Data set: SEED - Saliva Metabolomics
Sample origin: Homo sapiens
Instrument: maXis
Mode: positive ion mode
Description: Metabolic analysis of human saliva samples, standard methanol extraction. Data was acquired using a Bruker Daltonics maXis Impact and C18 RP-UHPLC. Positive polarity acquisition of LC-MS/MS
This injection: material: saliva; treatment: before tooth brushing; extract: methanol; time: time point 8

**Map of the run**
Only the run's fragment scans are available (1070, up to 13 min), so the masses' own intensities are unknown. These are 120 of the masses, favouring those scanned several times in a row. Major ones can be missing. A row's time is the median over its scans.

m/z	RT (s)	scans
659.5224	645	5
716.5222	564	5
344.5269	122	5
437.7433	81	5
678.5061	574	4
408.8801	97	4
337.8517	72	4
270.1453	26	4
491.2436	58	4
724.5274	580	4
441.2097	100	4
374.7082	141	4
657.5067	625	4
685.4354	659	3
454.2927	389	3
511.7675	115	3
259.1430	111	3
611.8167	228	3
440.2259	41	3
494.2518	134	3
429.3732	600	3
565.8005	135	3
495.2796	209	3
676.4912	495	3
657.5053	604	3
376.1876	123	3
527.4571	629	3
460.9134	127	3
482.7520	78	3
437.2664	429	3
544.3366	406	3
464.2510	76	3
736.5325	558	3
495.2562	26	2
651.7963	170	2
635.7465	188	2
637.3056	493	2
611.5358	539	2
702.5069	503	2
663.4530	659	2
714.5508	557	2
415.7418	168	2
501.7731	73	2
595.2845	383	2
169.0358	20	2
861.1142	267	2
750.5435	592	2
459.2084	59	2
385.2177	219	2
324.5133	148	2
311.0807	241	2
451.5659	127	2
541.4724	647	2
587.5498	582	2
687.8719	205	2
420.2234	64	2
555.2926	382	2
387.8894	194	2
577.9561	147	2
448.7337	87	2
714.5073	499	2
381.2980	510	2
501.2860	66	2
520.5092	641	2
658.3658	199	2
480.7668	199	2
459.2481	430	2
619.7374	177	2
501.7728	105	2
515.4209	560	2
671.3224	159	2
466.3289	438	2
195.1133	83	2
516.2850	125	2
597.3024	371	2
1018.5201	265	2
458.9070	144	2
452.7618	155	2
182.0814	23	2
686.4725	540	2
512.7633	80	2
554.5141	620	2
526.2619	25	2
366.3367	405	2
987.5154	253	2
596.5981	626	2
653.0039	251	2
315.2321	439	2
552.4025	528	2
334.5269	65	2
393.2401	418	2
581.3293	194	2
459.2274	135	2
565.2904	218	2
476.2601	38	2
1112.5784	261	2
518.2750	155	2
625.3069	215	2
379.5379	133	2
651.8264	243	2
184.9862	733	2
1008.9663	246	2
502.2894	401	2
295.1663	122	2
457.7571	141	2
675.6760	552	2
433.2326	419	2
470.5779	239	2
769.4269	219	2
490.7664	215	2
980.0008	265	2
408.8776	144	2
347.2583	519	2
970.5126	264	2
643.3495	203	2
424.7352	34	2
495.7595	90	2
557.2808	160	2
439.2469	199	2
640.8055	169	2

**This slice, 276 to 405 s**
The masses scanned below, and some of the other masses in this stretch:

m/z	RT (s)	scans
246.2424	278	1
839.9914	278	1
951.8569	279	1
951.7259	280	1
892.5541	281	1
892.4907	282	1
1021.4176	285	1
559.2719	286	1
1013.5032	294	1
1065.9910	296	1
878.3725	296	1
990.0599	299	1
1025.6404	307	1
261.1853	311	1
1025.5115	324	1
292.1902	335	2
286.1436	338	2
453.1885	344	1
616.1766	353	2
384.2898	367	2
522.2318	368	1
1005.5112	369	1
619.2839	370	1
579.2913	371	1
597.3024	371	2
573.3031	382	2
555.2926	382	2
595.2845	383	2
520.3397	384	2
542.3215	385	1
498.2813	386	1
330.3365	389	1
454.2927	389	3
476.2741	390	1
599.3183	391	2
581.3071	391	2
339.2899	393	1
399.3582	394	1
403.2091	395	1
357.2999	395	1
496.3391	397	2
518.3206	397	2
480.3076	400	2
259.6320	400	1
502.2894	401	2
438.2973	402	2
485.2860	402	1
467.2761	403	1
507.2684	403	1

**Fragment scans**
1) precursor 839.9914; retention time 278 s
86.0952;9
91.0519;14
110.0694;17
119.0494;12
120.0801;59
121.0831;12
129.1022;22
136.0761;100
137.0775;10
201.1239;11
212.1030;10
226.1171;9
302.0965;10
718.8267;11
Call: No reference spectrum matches. No formula scored well. By mass alone: 136.0761 C8H10NO+, 120.0801 C8H10N+.

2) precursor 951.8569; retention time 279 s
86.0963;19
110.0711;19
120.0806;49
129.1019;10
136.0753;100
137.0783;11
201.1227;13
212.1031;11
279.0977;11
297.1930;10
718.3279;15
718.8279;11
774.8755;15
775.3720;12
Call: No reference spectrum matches. No formula scored well. By mass alone: 120.0806 C8H10N+, 86.0963 C5H12N+.

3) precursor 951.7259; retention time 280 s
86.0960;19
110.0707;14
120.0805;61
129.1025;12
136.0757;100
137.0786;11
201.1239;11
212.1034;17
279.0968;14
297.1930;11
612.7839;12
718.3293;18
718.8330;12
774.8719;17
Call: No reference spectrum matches. No formula scored well. By mass alone: 120.0805 C8H10N+, 110.0707 C5H8N3+, 86.0960 C5H12N+.

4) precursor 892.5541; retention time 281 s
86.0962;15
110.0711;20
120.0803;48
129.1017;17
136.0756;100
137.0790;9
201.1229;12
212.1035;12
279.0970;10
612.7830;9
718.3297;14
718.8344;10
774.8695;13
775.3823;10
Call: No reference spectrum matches. No formula scored well. By mass alone: 120.0803 C8H10N+, 86.0962 C5H12N+.

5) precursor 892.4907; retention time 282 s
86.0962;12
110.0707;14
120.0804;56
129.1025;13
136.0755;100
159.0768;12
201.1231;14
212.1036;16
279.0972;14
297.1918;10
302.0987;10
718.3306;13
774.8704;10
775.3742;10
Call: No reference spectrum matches. No formula scored well. By mass alone: 120.0804 C8H10N+, 110.0707 C5H8N3+, 86.0962 C5H12N+.

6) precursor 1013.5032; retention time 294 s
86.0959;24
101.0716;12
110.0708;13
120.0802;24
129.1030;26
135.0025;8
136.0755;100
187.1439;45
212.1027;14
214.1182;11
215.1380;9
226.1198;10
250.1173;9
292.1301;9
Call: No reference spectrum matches. No formula scored well. By mass alone: 129.1030 C6H13N2O+, 120.0802 C8H10N+, 110.0708 C5H8N3+, 101.0716 C4H9N2O+, 86.0959 C5H12N+.

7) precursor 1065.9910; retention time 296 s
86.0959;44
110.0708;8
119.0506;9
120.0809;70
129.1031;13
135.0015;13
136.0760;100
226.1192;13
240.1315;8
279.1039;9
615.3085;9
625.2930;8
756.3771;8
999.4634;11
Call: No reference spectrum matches. No formula scored well. By mass alone: 129.1031 C6H13N2O+, 120.0809 C8H10N+, 110.0708 C5H8N3+, 86.0959 C5H12N+.

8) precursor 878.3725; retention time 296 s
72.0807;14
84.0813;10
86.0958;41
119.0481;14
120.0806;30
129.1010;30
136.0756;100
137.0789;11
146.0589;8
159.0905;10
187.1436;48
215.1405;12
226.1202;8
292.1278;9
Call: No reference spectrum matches. No formula scored well. By mass alone: 120.0806 C8H10N+, 86.0958 C5H12N+, 84.0813 C5H10N+, 72.0807 C4H10N+.

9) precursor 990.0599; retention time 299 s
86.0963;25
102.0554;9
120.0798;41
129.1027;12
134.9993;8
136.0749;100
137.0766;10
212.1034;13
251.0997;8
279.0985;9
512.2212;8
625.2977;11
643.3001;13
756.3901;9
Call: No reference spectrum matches. No formula scored well. By mass alone: 129.1027 C6H13N2O+, 102.0554 C4H8NO2+, 86.0963 C5H12N+.

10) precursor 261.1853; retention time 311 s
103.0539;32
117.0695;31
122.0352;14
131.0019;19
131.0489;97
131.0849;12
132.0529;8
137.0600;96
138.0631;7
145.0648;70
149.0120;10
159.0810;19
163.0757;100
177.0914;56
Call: Tentatively Paradol, CCCCCCCC(=O)CCc1ccc(O)c(OC)c1 (C17H26O3, [M+H-H2O]+). Likely class: Phenols.
Fragment ions: 103.0539 C8H7+ loss of C9H18O2; 117.0695 C9H9+ loss of C8H16O2; 122.0352 C7H6O2+•; 131.0489 C9H7O+ loss of C8H18O; 131.0849 C10H11+ loss of C7H14O2; 137.0600 C8H9O2+ loss of C9H16; 145.0648 C10H9O+ loss of C7H16O; 159.0810 C11H11O+ loss of C6H14O; 163.0757 C10H11O2+ loss of C7H14; 177.0914 C11H13O2+ loss of C6H12
Possible structures for C17H26O3 [M+H-H2O]+ (probability): Paradol, CCCCCCCC(=O)CCc1ccc(O)c(OC)c1: 0.66; something else: 0.34

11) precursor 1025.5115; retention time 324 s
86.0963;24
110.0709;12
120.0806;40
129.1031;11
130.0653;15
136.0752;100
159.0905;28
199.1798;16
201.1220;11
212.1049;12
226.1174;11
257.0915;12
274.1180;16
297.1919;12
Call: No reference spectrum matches. No formula scored well. By mass alone: 130.0653 C9H8N+, 129.1031 C6H13N2O+, 120.0806 C8H10N+, 86.0963 C5H12N+.

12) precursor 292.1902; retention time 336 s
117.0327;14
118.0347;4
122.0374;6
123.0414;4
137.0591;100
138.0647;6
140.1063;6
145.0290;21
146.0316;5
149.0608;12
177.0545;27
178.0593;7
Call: The ion is C17H26NO3+.
Fragment ions: 117.0327 C8H5O+ loss of C9H21NO2; 137.0591 C8H9O2+ loss of C9H17NO; 140.1063 C8H14NO+ loss of C9H12O2; 145.0290 C9H5O2+; 149.0608 C9H9O2+ loss of C8H17NO; 177.0545 C10H9O3+ loss of C7H17N

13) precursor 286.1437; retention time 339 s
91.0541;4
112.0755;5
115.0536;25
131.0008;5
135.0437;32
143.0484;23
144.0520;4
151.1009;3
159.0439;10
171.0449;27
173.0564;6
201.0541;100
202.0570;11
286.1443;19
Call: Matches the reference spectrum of Piperine. Formula C17H19NO3, ion [M+H]+, structure O=C(C=CC=Cc1ccc2c(c1)OCO2)N1CCCCC1. Compound class: Alkaloids and derivatives.
Fragment ions: 112.0755 C6H10NO+ (*C(=O)N1CCCCC1); 115.0536 C9H7+ loss of C8H13NO3; 135.0437 C8H7O2+ loss of C9H13NO; 143.0484 C10H7O+ loss of C7H13NO2; 159.0439 C10H7O2+ loss of C7H13NO; 171.0449 C11H7O2+ loss of C6H13NO; 201.0541 C12H9O3+ (*C(=O)C=CC=Cc1ccc2c(c1)OCO2); 286.1443 C17H20NO3+ precursor

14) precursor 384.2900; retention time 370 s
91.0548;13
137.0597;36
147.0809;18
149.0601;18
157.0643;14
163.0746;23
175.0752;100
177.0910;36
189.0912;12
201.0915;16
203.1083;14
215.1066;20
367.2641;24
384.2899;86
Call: Ion formula probably C25H38NO2+.
Fragment ions: 91.0548 C7H7+; 137.0597 C8H9O2+; 147.0809 C10H11O+; 149.0601 C9H9O2+; 157.0643 C11H9O+; 163.0746 C10H11O2+; 175.0752 C11H11O2+; 177.0910 C11H13O2+; 189.0912 C12H13O2+ loss of C13H25N; 201.0915 C13H13O2+ loss of C12H25N; 215.1066 C14H15O2+ loss of C11H23N; 367.2641 C25H35O2+ loss of NH3; 384.2899 C25H38NO2+ precursor

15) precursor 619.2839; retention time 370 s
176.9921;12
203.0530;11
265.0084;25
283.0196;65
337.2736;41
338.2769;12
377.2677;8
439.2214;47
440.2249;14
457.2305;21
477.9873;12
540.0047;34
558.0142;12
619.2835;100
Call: Likely the lipid LPI 18:2 (C27H49O12P, [M+Na]+).
Fragment ions: 176.9921 C3H7NaO5P+; 203.0530 C6H12NaO6+; 265.0084 C6H11NaO8P+; 439.2214 C21H37NaO6P+ loss of C6H12O6; 457.2305 C21H39NaO7P+ loss of C6H10O5; 619.2835 C27H49NaO12P+ precursor

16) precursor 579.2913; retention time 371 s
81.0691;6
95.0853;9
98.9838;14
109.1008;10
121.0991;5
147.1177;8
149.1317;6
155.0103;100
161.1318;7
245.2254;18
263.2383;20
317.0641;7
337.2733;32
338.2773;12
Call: Ion formula probably C27H48O11P+. Likely class: Glycerophospholipids.
Fragment ions: 81.0691 C6H9+; 95.0853 C7H11+; 98.9838 H4O4P+; 109.1008 C8H13+; 147.1177 C11H15+; 149.1317 C11H17+; 155.0103 C3H8O5P+; 161.1318 C12H17+; 245.2254 C18H29+; 263.2383 C18H31O+; 337.2733 C21H37O3+

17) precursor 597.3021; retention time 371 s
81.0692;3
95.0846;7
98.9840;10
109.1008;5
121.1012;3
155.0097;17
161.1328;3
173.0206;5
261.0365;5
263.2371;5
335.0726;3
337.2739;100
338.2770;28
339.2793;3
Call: Elutes with scan 15, and together they fit one molecule, C27H49O12P, as [M+Na]+ there and [M+H]+ here. A weak lead: LPI 18:2, C27H49O12P, [M+H]+.
Fragment ions: 95.0846 C7H11+; 98.9840 H4O4P+; 109.1008 C8H13+; 155.0097 C3H8O5P+; 173.0206 C3H10O6P+; 261.0365 C6H14O9P+; 263.2371 C18H31O+; 337.2739 C21H37O3+

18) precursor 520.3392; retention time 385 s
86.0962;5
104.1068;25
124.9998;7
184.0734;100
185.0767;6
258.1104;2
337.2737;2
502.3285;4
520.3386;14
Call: LPC 18:2, C26H50NO7P, [M+H]+; lysophosphatidylcholine by its class-specific fragments.
Fragment ions: 86.0962 C5H12N+; 104.1068 C5H14NO+; 124.9998 C2H6O4P+; 184.0734 C5H15NO4P+; 520.3386 C26H51NO7P+ precursor

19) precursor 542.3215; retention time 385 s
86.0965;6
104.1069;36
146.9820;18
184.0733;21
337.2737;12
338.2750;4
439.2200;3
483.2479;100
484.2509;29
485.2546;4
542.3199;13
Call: Elutes with scan 18, and together they fit one molecule, C26H50NO7P, as [M+H]+ there and [M+Na]+ here. That would make the ion C26H50NNaO7P+.
Fragment ions: 86.0965 C5H12N+; 104.1069 C5H14NO+; 146.9820 C2H5NaO4P+; 337.2737 C21H37O3+; 483.2479 C23H41NaO7P+ loss of C3H9N; 542.3199 C26H50NNaO7P+ precursor

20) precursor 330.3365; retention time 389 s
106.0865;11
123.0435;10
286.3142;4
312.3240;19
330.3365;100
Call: The ion is C20H44NO2+.
Fragment ions: 106.0865 C4H12NO2+; 312.3240 C20H42NO+ loss of H2O; 330.3365 C20H44NO2+ precursor

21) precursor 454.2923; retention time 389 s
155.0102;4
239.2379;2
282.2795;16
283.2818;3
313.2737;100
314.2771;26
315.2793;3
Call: Lipid: LPE 16:0 (C21H44NO7P, [M+H]+). The spectrum gives chain length, not branching or attachment site.
Fragment ions: 155.0102 C3H8O5P+; 282.2795 C18H36NO+ loss of C3H9O6P; 313.2737 C19H37O3+ loss of C2H8NO4P

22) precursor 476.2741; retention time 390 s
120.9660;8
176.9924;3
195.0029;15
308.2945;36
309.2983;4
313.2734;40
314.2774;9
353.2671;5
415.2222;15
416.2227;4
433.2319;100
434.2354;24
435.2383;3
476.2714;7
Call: Elutes with scan 21, and together they fit one molecule, C21H44NO7P, as [M+H]+ there and [M+Na]+ here. [M+Na]+ of C21H44NO7P. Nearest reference: LPE 16:0; the fit is partial. Class: lysophosphatidylethanolamine.
Fragment ions: 176.9924 C3H7NaO5P+; 195.0029 C3H9NaO6P+; 313.2734 C19H37O3+ loss of C2H7NNaO4P; 353.2671 C19H38NaO4+ loss of C2H6NO3P; 415.2222 C19H37NaO6P+ loss of C2H7NO; 433.2319 C19H39NaO7P+ loss of C2H5N; 476.2714 C21H44NNaO7P+ precursor

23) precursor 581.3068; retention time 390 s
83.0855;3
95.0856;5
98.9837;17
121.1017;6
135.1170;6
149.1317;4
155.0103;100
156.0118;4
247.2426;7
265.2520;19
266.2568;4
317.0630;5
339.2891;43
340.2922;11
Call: A weak lead: LPI 18:1, C27H51O12P, [M+H-H2O]+.
Fragment ions: 95.0856 C7H11+; 98.9837 H4O4P+; 121.1017 C9H13+; 135.1170 C10H15+; 155.0103 C3H8O5P+; 247.2426 C18H31+; 265.2520 C18H33O+; 317.0630 C9H18O10P+; 339.2891 C21H39O3+

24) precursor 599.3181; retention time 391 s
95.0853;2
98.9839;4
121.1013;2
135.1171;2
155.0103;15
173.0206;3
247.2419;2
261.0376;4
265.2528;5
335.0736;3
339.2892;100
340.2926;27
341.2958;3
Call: Appears at about the same time as scan 23, and the two masses fit one molecule, C27H51O12P, as [M+H-H2O]+ there and [M+H]+ here. That would make the ion C27H52O12P+.
Fragment ions: 98.9839 H4O4P+; 155.0103 C3H8O5P+; 265.2528 C18H33O+; 339.2892 C21H39O3+

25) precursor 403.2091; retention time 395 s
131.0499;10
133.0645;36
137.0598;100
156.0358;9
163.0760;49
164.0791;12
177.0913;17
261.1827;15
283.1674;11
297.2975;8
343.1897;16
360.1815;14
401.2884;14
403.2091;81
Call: [M+Na]+ of C21H32O6; probably Diacetoxy-6-gingerdiol, CCCCCC(CC(CCc1ccc(O)c(OC)c1)OC(C)=O)OC(C)=O or a near isomer. Likely class: Fatty Acyls.
Fragment ions: 131.0499 C9H7O+; 133.0645 C9H9O+; 137.0598 C8H9O2+; 163.0760 C10H11O2+; 177.0913 C11H13O2+; 261.1827 C15H26NaO2+ loss of C6H6O4; 403.2091 C21H32NaO6+ precursor

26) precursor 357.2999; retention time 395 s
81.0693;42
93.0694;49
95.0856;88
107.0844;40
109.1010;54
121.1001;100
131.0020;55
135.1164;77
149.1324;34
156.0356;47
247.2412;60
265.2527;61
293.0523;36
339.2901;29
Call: [M+H]+ of C21H40O4. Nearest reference: MG 18:1; the fit is partial. The chain is known only by its carbons and double bonds. Belongs to monoacylglycerol.
Fragment ions: 81.0693 C6H9+; 93.0694 C7H9+; 95.0856 C7H11+; 107.0844 C8H11+; 109.1010 C8H13+; 121.1001 C9H13+; 135.1164 C10H15+; 149.1324 C11H17+; 247.2412 C18H31+; 265.2527 C18H33O+ loss of C3H8O3; 339.2901 C21H39O3+ loss of H2O

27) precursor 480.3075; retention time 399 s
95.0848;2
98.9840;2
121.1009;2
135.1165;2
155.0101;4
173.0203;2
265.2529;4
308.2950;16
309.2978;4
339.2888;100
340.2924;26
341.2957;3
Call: Level 3: LPE 18:1 | C23H46NO7P | [M+H]+.
Fragment ions: 155.0101 C3H8O5P+; 308.2950 C20H38NO+ loss of C3H9O6P; 339.2888 C21H39O3+ loss of C2H8NO4P

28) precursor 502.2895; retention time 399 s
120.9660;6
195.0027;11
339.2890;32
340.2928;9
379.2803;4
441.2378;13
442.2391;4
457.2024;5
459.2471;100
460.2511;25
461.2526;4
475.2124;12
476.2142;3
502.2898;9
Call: Elutes with scan 27, and together they fit one molecule, C23H46NO7P, as [M+H]+ there and [M+Na]+ here. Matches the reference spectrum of LPE 18:1: C23H46NO7P, ion [M+Na]+. Belongs to lysophosphatidylethanolamine.
Fragment ions: 195.0027 C3H9NaO6P+; 379.2803 C21H40NaO4+ loss of C2H6NO3P; 441.2378 C21H39NaO6P+ loss of C2H7NO; 459.2471 C21H41NaO7P+ loss of C2H5N; 502.2898 C23H46NNaO7P+ precursor

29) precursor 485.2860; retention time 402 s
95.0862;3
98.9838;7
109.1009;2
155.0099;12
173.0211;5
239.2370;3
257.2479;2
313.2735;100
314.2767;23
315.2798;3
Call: [M+H]+ of LPG 16:0, C22H45O9P; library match, given at the level the spectrum supports. The spectrum gives chain length, not branching or attachment site. Compound class: lysophosphatidylglycerol.
Fragment ions: 109.1009 C8H13+; 155.0099 C3H8O5P+; 173.0211 C3H10O6P+; 239.2370 C16H31O+; 257.2479 C16H33O2+; 313.2735 C19H37O3+ loss of C3H9O6P

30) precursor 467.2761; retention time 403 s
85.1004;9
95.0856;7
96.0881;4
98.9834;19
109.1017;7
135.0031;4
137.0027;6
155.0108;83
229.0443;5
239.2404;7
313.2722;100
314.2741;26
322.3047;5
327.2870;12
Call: Elutes with scan 29, and the two masses fit one molecule, C22H45O9P, as [M+H]+ there and [M+H-H2O]+ here. So this ion is probably C22H44O8P+.
Fragment ions: 85.1004 C6H13+; 95.0856 C7H11+; 98.9834 H4O4P+; 109.1017 C8H13+; 155.0108 C3H8O5P+; 313.2722 C19H37O3+ loss of C3H7O5P; 327.2870 C20H39O3+ loss of C2H5O5P

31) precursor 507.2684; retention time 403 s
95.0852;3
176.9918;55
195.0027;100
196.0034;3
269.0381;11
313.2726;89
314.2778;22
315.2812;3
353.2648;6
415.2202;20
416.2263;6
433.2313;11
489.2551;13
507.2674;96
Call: Elutes with scan 29, and the two masses fit one molecule, C22H45O9P, as [M+H]+ there and [M+Na]+ here. [M+Na]+ of LPG 16:0, C22H45O9P.
Fragment ions: 176.9918 C3H7NaO5P+; 195.0027 C3H9NaO6P+; 313.2726 C19H37O3+ loss of C3H8NaO6P; 353.2648 C19H38NaO4+ loss of C3H7O5P; 415.2202 C19H37NaO6P+ loss of C3H8O3; 433.2313 C19H39NaO7P+ loss of C3H6O2; 507.2674 C22H45NaO9P+ precursor

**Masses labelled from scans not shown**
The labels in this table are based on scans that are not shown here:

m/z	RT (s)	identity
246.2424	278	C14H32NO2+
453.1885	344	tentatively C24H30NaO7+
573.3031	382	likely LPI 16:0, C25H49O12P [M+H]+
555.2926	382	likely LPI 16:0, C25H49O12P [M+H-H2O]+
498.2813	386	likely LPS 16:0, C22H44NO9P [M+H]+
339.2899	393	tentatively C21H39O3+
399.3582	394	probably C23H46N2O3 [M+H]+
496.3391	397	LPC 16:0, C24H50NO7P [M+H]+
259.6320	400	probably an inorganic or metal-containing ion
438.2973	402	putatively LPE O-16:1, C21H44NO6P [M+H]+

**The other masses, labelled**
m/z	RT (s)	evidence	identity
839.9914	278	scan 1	no label
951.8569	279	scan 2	no label
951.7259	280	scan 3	no label
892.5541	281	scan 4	no label
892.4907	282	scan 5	no label
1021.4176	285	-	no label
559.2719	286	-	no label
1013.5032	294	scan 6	no label
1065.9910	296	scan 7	no label
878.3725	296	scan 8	no label
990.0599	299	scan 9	no label
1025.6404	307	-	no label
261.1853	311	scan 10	tentatively Paradol, C17H26O3 [M+H-H2O]+
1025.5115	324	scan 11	no label
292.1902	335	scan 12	C17H26NO3+
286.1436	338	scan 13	putatively Piperine, C17H19NO3 [M+H]+
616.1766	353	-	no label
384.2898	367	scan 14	tentatively C25H38NO2+
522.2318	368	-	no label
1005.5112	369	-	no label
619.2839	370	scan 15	likely LPI 18:2, C27H49O12P [M+Na]+
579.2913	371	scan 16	tentatively C27H48O11P+
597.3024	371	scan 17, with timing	probably [M+H]+ of the molecule that gives 619.2839 (likely LPI 18:2)
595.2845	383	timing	probably [M+Na]+ of the molecule that gives 573.3031 (likely LPI 16:0)
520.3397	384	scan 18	LPC 18:2, C26H50NO7P [M+H]+
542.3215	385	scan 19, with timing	probably [M+Na]+ of the molecule that gives 520.3397 (LPC 18:2)
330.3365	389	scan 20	C20H44NO2+
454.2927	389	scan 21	LPE 16:0, C21H44NO7P [M+H]+
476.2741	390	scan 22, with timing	probably [M+Na]+ of the molecule that gives 454.2927 (LPE 16:0)
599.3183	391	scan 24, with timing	probably [M+H]+ of the molecule that gives 581.3071 (tentatively LPI 18:1)
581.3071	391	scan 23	tentatively LPI 18:1, C27H51O12P [M+H-H2O]+
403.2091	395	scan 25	likely Diacetoxy-6-gingerdiol or an isomer, C21H32O6 [M+Na]+
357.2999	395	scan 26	tentatively MG 18:1 or an isomer, C21H40O4 [M+H]+
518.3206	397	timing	probably [M+Na]+ of the molecule that gives 496.3391 (LPC 16:0)
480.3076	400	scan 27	LPE 18:1, C23H46NO7P [M+H]+
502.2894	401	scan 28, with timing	probably [M+Na]+ of the molecule that gives 480.3076 (LPE 18:1)
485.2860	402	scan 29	putatively LPG 16:0, C22H45O9P [M+H]+
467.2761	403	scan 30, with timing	probably [M+H-H2O]+ of the molecule that gives 485.2860 (putatively LPG 16:0)
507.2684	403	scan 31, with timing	probably [M+Na]+ of the molecule that gives 485.2860 (putatively LPG 16:0)

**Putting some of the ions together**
- At 370 s, 2 masses probably come from one molecule, likely LPI 18:2 (C27H49O12P): 619.2839 [M+Na]+ and 597.3024 [M+H]+.
- At 382 s, 2 masses probably come from one molecule, likely LPI 16:0 (C25H49O12P): 573.3031 [M+H]+ and 595.2845 [M+Na]+.
- At 384 s, 2 masses probably come from one molecule, LPC 18:2 (C26H50NO7P): 520.3397 [M+H]+ and 542.3215 [M+Na]+.
- At 389 s, 2 masses probably come from one molecule, LPE 16:0 (C21H44NO7P): 454.2927 [M+H]+ and 476.2741 [M+Na]+.
- At 391 s, 2 masses probably come from one molecule, tentatively LPI 18:1 (C27H51O12P): 581.3071 [M+H-H2O]+ and 599.3183 [M+H]+.
- At 397 s, 2 masses probably come from one molecule, LPC 16:0 (C24H50NO7P): 496.3391 [M+H]+ and 518.3206 [M+Na]+.
- At 400 s, 2 masses probably come from one molecule, LPE 18:1 (C23H46NO7P): 480.3076 [M+H]+ and 502.2894 [M+Na]+.
- At 402 s, 3 masses probably come from one molecule, putatively LPG 16:0 (C22H45O9P): 485.2860 [M+H]+, 507.2684 [M+Na]+ and 467.2761 [M+H-H2O]+.